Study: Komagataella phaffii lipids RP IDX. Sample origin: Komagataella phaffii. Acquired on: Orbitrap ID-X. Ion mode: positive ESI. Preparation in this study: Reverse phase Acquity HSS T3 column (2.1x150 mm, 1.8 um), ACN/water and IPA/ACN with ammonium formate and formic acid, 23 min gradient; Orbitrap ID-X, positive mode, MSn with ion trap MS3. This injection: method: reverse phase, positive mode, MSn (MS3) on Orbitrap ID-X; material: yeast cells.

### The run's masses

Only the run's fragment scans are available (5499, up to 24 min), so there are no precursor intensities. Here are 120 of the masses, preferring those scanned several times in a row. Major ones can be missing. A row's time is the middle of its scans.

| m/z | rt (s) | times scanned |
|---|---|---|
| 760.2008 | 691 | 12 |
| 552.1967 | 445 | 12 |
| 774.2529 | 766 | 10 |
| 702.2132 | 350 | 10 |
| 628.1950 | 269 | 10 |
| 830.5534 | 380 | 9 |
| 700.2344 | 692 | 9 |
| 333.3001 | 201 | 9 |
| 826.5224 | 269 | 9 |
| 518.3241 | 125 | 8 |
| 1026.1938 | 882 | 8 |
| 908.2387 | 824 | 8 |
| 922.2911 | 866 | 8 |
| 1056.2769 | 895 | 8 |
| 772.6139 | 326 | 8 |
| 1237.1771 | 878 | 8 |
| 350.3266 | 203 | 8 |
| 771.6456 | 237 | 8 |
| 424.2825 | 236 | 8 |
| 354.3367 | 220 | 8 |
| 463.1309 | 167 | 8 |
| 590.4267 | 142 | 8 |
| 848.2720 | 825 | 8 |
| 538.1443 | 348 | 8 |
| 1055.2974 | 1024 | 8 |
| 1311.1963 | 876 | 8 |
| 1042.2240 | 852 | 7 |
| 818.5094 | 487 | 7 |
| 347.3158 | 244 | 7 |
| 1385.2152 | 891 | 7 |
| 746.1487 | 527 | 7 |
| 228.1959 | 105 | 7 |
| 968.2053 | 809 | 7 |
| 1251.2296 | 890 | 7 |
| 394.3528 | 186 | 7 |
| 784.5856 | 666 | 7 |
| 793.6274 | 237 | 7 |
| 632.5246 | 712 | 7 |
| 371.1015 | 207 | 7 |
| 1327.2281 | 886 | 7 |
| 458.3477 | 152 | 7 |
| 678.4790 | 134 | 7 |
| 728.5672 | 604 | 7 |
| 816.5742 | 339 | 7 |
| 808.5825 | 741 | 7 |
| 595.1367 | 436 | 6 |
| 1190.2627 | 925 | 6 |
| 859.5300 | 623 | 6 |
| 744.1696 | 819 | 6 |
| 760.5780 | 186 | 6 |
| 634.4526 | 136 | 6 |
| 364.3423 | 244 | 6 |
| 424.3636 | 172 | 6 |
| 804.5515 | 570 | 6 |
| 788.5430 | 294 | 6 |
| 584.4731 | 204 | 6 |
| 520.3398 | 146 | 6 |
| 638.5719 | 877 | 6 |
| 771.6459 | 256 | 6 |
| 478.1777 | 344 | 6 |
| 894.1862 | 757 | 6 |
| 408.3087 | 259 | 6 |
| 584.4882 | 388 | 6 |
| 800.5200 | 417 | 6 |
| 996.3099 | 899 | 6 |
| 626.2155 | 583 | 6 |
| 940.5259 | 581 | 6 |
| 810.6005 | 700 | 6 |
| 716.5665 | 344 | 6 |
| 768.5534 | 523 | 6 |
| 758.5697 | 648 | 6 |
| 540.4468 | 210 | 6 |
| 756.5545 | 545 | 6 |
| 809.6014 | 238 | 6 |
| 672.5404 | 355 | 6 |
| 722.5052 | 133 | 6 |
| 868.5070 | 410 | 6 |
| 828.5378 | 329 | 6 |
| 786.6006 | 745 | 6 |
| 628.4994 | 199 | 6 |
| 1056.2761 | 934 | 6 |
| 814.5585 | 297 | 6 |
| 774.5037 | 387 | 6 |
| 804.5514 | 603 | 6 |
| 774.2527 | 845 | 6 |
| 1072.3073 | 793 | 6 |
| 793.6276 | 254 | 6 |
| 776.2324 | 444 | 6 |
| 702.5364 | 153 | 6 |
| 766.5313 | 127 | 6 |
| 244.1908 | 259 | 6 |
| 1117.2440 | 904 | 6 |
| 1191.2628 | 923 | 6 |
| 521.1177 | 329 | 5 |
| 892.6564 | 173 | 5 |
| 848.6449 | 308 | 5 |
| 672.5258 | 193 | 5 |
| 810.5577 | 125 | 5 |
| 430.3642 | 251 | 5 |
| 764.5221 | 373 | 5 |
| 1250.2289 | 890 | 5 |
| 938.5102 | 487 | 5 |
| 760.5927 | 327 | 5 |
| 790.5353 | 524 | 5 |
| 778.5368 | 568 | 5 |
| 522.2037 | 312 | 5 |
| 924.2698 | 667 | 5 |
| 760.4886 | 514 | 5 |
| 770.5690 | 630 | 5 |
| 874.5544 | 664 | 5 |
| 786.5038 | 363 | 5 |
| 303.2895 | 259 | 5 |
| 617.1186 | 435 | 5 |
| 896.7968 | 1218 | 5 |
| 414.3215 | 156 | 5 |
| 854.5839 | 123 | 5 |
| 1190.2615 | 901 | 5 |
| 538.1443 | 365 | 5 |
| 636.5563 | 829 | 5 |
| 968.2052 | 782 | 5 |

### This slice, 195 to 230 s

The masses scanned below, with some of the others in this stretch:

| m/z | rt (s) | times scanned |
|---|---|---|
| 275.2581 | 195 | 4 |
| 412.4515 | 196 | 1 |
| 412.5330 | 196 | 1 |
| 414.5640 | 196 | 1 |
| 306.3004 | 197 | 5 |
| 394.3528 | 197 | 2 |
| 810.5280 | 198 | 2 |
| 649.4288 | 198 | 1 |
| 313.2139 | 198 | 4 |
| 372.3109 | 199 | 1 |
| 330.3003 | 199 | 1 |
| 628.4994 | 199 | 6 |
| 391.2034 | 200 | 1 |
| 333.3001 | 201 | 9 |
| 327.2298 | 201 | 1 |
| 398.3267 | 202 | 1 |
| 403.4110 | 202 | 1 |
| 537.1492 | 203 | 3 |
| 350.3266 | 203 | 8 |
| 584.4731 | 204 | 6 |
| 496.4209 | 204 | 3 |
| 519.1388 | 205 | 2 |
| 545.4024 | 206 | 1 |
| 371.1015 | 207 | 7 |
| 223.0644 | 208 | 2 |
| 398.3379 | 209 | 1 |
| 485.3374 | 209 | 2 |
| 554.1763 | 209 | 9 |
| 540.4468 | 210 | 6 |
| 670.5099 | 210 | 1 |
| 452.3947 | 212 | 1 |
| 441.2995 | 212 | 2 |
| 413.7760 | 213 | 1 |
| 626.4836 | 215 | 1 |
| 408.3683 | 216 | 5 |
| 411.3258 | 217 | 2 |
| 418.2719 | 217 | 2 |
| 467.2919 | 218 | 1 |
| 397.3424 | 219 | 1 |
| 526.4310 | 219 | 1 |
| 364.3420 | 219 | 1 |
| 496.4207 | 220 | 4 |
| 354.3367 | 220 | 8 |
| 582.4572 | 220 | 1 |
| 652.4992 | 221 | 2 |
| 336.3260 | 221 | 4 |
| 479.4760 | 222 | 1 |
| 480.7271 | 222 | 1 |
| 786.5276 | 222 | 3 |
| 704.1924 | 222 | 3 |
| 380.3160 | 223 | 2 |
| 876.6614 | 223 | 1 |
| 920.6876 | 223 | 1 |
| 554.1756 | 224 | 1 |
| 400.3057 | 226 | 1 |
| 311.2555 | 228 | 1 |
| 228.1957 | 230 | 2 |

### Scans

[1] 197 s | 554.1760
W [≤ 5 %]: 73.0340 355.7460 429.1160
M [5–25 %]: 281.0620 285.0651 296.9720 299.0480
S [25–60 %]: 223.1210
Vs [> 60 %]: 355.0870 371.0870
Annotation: Reads as siloxane background ion. This scan alone may not settle the call.

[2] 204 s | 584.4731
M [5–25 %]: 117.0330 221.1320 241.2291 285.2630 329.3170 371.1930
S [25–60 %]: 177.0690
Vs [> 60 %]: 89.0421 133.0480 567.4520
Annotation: Ion formula C30H66NO9+; adduct and structure open. This scan alone may not settle the call.

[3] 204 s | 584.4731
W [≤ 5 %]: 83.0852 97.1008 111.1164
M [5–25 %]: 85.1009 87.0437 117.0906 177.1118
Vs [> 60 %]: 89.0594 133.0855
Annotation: [M+NH4]+ of C30H62O9; a weak lead is CCCCCCCCCCCCCCOCCOCCOCCOCCOCCOCCOCCOCCO or something close to it.
Fragment ions:
85.1009 C6H13+
87.0437 C4H7O2+
89.0594 C4H9O2+
97.1008 C7H13+
117.0906 C6H13O2+
133.0855 C6H13O3+
177.1118 C8H17O4+

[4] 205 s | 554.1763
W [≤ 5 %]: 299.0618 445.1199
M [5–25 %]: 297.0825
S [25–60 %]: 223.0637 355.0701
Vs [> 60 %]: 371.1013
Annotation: Reads as siloxane background ion.

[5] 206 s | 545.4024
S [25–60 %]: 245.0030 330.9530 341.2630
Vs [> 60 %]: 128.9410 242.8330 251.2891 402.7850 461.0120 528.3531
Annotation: Best ion formula, uncertain: C28H58NaO8+. Another ion of the same compound would help confirm this.

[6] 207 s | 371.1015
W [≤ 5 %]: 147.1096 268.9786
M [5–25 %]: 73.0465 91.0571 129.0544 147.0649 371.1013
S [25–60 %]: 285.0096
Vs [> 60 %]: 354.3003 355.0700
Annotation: Low-mass fragments fit 147.0649 C6H11O4+, 129.0544 C6H9O3+.

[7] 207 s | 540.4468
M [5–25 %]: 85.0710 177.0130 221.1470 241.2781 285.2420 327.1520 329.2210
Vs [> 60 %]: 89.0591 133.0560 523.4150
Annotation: Ion formula C28H62NO8+; adduct and structure open. This scan alone may not settle the call.

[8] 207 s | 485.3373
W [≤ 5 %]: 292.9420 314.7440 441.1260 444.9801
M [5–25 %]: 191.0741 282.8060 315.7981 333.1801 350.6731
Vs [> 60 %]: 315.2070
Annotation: Best ion formula, uncertain: C29H45N2O4+.
Fragment ions:
315.2070 C19H27N2O2+
333.1801 C18H25N2O4+

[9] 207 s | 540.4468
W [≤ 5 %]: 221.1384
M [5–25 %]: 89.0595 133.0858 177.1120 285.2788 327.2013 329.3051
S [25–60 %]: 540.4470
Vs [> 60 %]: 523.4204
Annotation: C28H62NO8+; most likely C28H58O8 as [M+NH4]+. No structure assigned.
Ranked candidates for C28H58O8 [M+NH4]+:
CCCCCCCCCCCCCCOCCOCCOCCOCCOCCOCCOCCO (0.26)
CCCCCCCCCCCCC(C)OCCOCCOCCOCCOCCOCCOCCO (in silico) (0.06)
none of these (0.68)
Fragment ions:
285.2788 C18H37O2+
327.2013 C14H31O8+
523.4204 C28H59O8+ (loss of NH3)
540.4470 precursor

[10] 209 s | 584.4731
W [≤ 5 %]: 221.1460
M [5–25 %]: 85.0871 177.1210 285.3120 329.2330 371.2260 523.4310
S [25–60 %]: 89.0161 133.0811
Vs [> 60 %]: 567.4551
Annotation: Ion formula C30H66NO9+; adduct and structure open. This scan alone may not settle the call.

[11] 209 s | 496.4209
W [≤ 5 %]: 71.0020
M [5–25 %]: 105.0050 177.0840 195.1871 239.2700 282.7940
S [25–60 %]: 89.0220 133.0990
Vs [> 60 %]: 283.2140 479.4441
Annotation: Ion formula C26H58NO7+; adduct and structure open. This scan alone may not settle the call. Much of the strong signal is not assigned to this ion.

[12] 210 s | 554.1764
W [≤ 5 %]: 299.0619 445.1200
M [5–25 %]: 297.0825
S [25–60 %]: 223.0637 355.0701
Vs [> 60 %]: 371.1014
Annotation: Reads as siloxane background ion.

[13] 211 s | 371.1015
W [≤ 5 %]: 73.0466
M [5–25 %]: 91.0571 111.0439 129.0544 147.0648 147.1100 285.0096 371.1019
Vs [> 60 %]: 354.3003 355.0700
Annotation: Low-mass fragments fit 147.0648 C6H11O4+, 129.0544 C6H9O3+, 111.0439 C6H7O2+.

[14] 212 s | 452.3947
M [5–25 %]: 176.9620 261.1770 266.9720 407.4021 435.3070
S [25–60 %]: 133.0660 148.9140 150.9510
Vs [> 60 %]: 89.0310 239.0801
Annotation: Ion formula C24H54NO6+; adduct and structure open. This scan alone may not settle the call. Much of the strong signal is not assigned to this ion.

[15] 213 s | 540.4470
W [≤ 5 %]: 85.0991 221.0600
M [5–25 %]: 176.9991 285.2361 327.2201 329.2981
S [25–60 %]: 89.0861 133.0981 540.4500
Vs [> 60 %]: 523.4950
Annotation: Ion formula C28H62NO8+; adduct and structure open. This scan alone may not settle the call. Much of the strong signal is not assigned to this ion.

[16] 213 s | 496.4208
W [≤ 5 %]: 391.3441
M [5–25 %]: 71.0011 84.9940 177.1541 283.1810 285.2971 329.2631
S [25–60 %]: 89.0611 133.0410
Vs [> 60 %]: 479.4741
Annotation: Ion formula C26H58NO7+; adduct and structure open. This scan alone may not settle the call. Much of the strong signal is not assigned to this ion.

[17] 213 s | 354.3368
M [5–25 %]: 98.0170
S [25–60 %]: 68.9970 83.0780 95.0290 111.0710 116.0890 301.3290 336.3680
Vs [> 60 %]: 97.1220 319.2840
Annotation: Ion formula C22H44NO2+; adduct and structure open. This scan alone may not settle the call.

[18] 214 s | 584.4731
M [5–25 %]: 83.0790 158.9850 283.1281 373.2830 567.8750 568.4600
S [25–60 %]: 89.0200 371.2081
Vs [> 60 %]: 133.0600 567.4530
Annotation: Ion formula C30H66NO9+; adduct and structure open. This scan alone may not settle the call.

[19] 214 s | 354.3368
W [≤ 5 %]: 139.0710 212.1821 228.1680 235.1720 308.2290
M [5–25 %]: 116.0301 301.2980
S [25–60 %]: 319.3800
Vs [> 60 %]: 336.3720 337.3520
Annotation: Ion formula C22H44NO2+; adduct and structure open. This scan alone may not settle the call. Much of the strong signal is not assigned to this ion.

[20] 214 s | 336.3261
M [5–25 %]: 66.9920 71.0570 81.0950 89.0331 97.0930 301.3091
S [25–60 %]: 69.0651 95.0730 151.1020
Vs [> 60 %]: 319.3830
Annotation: Best ion formula, uncertain: C22H42NO+. This scan alone may not settle the call. Much of the strong signal is not assigned to this ion.

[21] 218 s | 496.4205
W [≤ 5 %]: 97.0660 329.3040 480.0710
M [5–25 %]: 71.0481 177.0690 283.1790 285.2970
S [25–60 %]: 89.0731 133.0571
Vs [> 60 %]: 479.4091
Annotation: Ion formula C26H58NO7+; adduct and structure open. This scan alone may not settle the call. Much of the strong signal is not assigned to this ion.

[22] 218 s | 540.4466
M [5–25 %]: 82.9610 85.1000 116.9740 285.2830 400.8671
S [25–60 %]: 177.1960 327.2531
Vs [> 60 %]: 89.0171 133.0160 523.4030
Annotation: Ion formula C28H62NO8+; adduct and structure open. This scan alone may not settle the call. Much of the strong signal is not assigned to this ion.

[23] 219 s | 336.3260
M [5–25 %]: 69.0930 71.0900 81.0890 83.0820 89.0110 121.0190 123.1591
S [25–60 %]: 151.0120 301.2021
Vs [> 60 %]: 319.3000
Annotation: Best ion formula, uncertain: C22H42NO+. Much of the strong signal is not assigned to this ion.

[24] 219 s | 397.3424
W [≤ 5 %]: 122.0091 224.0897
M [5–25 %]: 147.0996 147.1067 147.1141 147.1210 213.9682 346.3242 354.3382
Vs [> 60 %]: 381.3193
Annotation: Ion formula C23H45N2O3+; adduct and structure open. Another ion of the same compound would help confirm this. Much of the strong signal is not assigned to this ion.

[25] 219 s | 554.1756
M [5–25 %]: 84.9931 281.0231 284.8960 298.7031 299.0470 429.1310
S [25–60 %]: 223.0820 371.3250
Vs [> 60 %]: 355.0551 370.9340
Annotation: Reads as siloxane background ion. This scan alone may not settle the call.

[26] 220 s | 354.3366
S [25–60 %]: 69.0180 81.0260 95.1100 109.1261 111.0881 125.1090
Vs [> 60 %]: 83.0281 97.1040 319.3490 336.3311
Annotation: Best ion formula, uncertain: C22H44NO2+. Much of the strong signal is not assigned to this ion.

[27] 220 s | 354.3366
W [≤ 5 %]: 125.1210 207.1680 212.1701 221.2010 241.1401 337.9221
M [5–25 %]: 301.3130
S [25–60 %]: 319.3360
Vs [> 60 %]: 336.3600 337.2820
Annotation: Best ion formula, uncertain: C22H44NO2+. Much of the strong signal is not assigned to this ion.

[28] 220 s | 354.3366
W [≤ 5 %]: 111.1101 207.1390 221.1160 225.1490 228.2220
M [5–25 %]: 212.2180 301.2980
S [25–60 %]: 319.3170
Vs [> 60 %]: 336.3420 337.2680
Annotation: Best ion formula, uncertain: C22H44NO2+. Much of the strong signal is not assigned to this ion.

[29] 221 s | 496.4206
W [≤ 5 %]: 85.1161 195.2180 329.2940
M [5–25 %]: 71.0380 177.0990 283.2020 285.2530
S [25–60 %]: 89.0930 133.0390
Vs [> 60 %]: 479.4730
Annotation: Ion formula C26H58NO7+; adduct and structure open. This scan alone may not settle the call. Much of the strong signal is not assigned to this ion.

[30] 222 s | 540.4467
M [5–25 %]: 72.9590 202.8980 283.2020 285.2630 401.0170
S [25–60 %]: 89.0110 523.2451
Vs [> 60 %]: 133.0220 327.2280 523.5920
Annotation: Ion formula C28H62NO8+; adduct and structure open. This scan alone may not settle the call.

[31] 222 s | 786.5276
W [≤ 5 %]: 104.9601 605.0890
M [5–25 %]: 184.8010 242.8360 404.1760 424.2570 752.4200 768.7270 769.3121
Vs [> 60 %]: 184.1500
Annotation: Best ion formula, uncertain: C42H77NO10P+. Much of the strong signal is not assigned to this ion.

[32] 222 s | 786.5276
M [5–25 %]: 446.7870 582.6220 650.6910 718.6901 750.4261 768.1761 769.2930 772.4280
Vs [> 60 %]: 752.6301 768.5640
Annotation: Best ion formula, uncertain: C42H77NO10P+. Much of the strong signal is not assigned to this ion.

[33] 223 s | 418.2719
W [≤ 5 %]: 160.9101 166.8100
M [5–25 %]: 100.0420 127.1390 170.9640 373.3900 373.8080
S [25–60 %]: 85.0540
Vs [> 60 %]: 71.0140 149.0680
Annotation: Ion formula C23H41KNO3+; adduct and structure open. Another ion of the same compound would help confirm this. Much of the strong signal is not assigned to this ion.

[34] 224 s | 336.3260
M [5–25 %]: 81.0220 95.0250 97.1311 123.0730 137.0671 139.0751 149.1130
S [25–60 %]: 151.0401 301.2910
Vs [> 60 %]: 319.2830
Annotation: Best ion formula, uncertain: C22H42NO+. This scan alone may not settle the call. Much of the strong signal is not assigned to this ion.

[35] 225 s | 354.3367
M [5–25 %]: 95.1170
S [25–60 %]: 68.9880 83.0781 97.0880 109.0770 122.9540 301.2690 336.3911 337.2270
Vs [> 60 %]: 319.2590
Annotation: Best ion formula, uncertain: C22H44NO2+. Much of the strong signal is not assigned to this ion.

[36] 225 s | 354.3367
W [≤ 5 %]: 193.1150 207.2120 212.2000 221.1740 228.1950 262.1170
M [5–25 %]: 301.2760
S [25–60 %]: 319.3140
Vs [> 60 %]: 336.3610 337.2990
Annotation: Best ion formula, uncertain: C22H44NO2+. This scan alone may not settle the call. Much of the strong signal is not assigned to this ion.

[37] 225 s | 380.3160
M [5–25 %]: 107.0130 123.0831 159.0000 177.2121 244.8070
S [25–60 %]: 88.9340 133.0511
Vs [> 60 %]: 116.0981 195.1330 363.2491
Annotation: Ion formula C23H42NO3+; adduct and structure open. This scan alone may not settle the call.

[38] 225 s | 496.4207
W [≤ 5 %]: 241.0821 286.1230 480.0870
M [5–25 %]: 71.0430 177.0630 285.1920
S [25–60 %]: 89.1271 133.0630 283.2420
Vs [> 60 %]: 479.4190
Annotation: Ion formula C26H58NO7+; adduct and structure open. This scan alone may not settle the call.

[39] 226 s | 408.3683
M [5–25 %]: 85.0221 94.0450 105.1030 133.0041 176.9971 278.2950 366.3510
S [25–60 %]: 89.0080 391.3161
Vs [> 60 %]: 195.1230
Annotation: Best ion formula, uncertain: C22H50NO5+. Another ion of the same compound would help confirm this. Much of the strong signal is not assigned to this ion.

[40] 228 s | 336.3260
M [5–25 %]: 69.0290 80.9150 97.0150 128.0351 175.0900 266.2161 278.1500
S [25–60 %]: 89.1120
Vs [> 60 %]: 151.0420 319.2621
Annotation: Best ion formula, uncertain: C22H42NO+. This scan alone may not settle the call. Much of the strong signal is not assigned to this ion.

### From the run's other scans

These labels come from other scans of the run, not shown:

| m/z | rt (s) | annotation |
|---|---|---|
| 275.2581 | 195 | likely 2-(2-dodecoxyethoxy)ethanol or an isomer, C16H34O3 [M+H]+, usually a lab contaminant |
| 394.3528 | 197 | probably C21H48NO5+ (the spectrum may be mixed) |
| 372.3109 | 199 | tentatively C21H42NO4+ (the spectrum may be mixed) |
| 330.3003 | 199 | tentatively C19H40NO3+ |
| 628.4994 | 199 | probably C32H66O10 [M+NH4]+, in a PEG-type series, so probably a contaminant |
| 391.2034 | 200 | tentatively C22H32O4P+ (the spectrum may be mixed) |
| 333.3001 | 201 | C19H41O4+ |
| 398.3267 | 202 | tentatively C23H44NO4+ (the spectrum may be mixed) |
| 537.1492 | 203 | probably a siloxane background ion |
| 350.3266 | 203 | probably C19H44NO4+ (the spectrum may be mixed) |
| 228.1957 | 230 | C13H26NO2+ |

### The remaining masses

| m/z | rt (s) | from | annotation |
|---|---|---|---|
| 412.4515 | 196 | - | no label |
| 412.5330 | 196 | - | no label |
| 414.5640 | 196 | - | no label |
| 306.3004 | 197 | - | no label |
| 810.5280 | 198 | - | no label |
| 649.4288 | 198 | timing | probably [M+K]+ of the molecule that gives 628.4994 (C32H66O10), in a PEG-type series, so probably a contaminant |
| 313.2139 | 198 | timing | probably [M+K]+ of the molecule that gives 275.2581 (likely 2-(2-dodecoxyethoxy)ethanol or an isomer), usually a lab contaminant |
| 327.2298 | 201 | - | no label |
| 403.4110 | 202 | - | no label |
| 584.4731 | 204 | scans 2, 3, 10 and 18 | tentatively CCCCCCCCCCCCCCOCCOCCOCCOCCOCCOCCOCCOCCO or an isomer, C30H62O9 [M+NH4]+, usually a lab contaminant |
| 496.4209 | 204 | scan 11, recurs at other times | probably C26H58NO7+ (the spectrum may be mixed) (perhaps background, or a peak's tail) |
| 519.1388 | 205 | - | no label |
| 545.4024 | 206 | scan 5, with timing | probably [M+Na]+ of the molecule that gives 540.4468 (C28H58O8), in a PEG-type series, so probably a contaminant |
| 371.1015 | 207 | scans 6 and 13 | no label |
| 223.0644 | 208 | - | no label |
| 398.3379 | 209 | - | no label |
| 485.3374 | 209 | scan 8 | tentatively C29H45N2O4+ |
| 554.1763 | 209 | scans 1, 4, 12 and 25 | probably a siloxane background ion |
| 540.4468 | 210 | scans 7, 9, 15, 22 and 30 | probably C28H58O8 [M+NH4]+, in a PEG-type series, so probably a contaminant |
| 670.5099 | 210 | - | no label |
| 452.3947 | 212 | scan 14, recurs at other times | probably C24H54NO6+ (the spectrum may be mixed) (perhaps background, or a peak's tail) |
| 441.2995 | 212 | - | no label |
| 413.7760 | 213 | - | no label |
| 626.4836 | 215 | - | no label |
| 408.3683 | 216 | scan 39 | tentatively C22H50NO5+ (the spectrum may be mixed) |
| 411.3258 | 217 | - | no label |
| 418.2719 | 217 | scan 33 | probably C23H41KNO3+ (the spectrum may be mixed) |
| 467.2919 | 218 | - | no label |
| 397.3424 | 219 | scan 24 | probably C23H45N2O3+ (the spectrum may be mixed) |
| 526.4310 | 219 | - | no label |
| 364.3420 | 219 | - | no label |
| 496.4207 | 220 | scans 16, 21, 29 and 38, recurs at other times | probably C26H58NO7+ (the spectrum may be mixed) (perhaps background, or a peak's tail) |
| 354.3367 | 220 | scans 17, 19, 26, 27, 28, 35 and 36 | probably C22H44NO2+ |
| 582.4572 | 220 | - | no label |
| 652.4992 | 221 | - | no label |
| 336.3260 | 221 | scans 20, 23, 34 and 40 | tentatively C22H42NO+ (the spectrum may be mixed) |
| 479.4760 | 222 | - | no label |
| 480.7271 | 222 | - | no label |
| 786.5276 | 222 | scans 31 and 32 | tentatively C42H77NO10P+ (the spectrum may be mixed) |
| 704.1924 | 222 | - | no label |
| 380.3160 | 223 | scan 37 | probably C23H42NO3+ |
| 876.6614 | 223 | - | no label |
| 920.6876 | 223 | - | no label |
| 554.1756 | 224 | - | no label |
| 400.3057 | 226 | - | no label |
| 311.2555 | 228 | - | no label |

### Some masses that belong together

- At 195 s, 2 masses probably come from one molecule, likely 2-(2-dodecoxyethoxy)ethanol or an isomer (C16H34O3), usually a lab contaminant: 275.2581 [M+H]+ and 313.2139 [M+K]+.
- At 199 s, 2 masses probably come from one molecule, C32H66O10, in a PEG-type series, so probably a contaminant: 628.4994 [M+NH4]+ and 649.4288 [M+K]+.
- At 210 s, 2 masses probably come from one molecule, C28H58O8, in a PEG-type series, so probably a contaminant: 540.4468 [M+NH4]+ and 545.4024 [M+Na]+.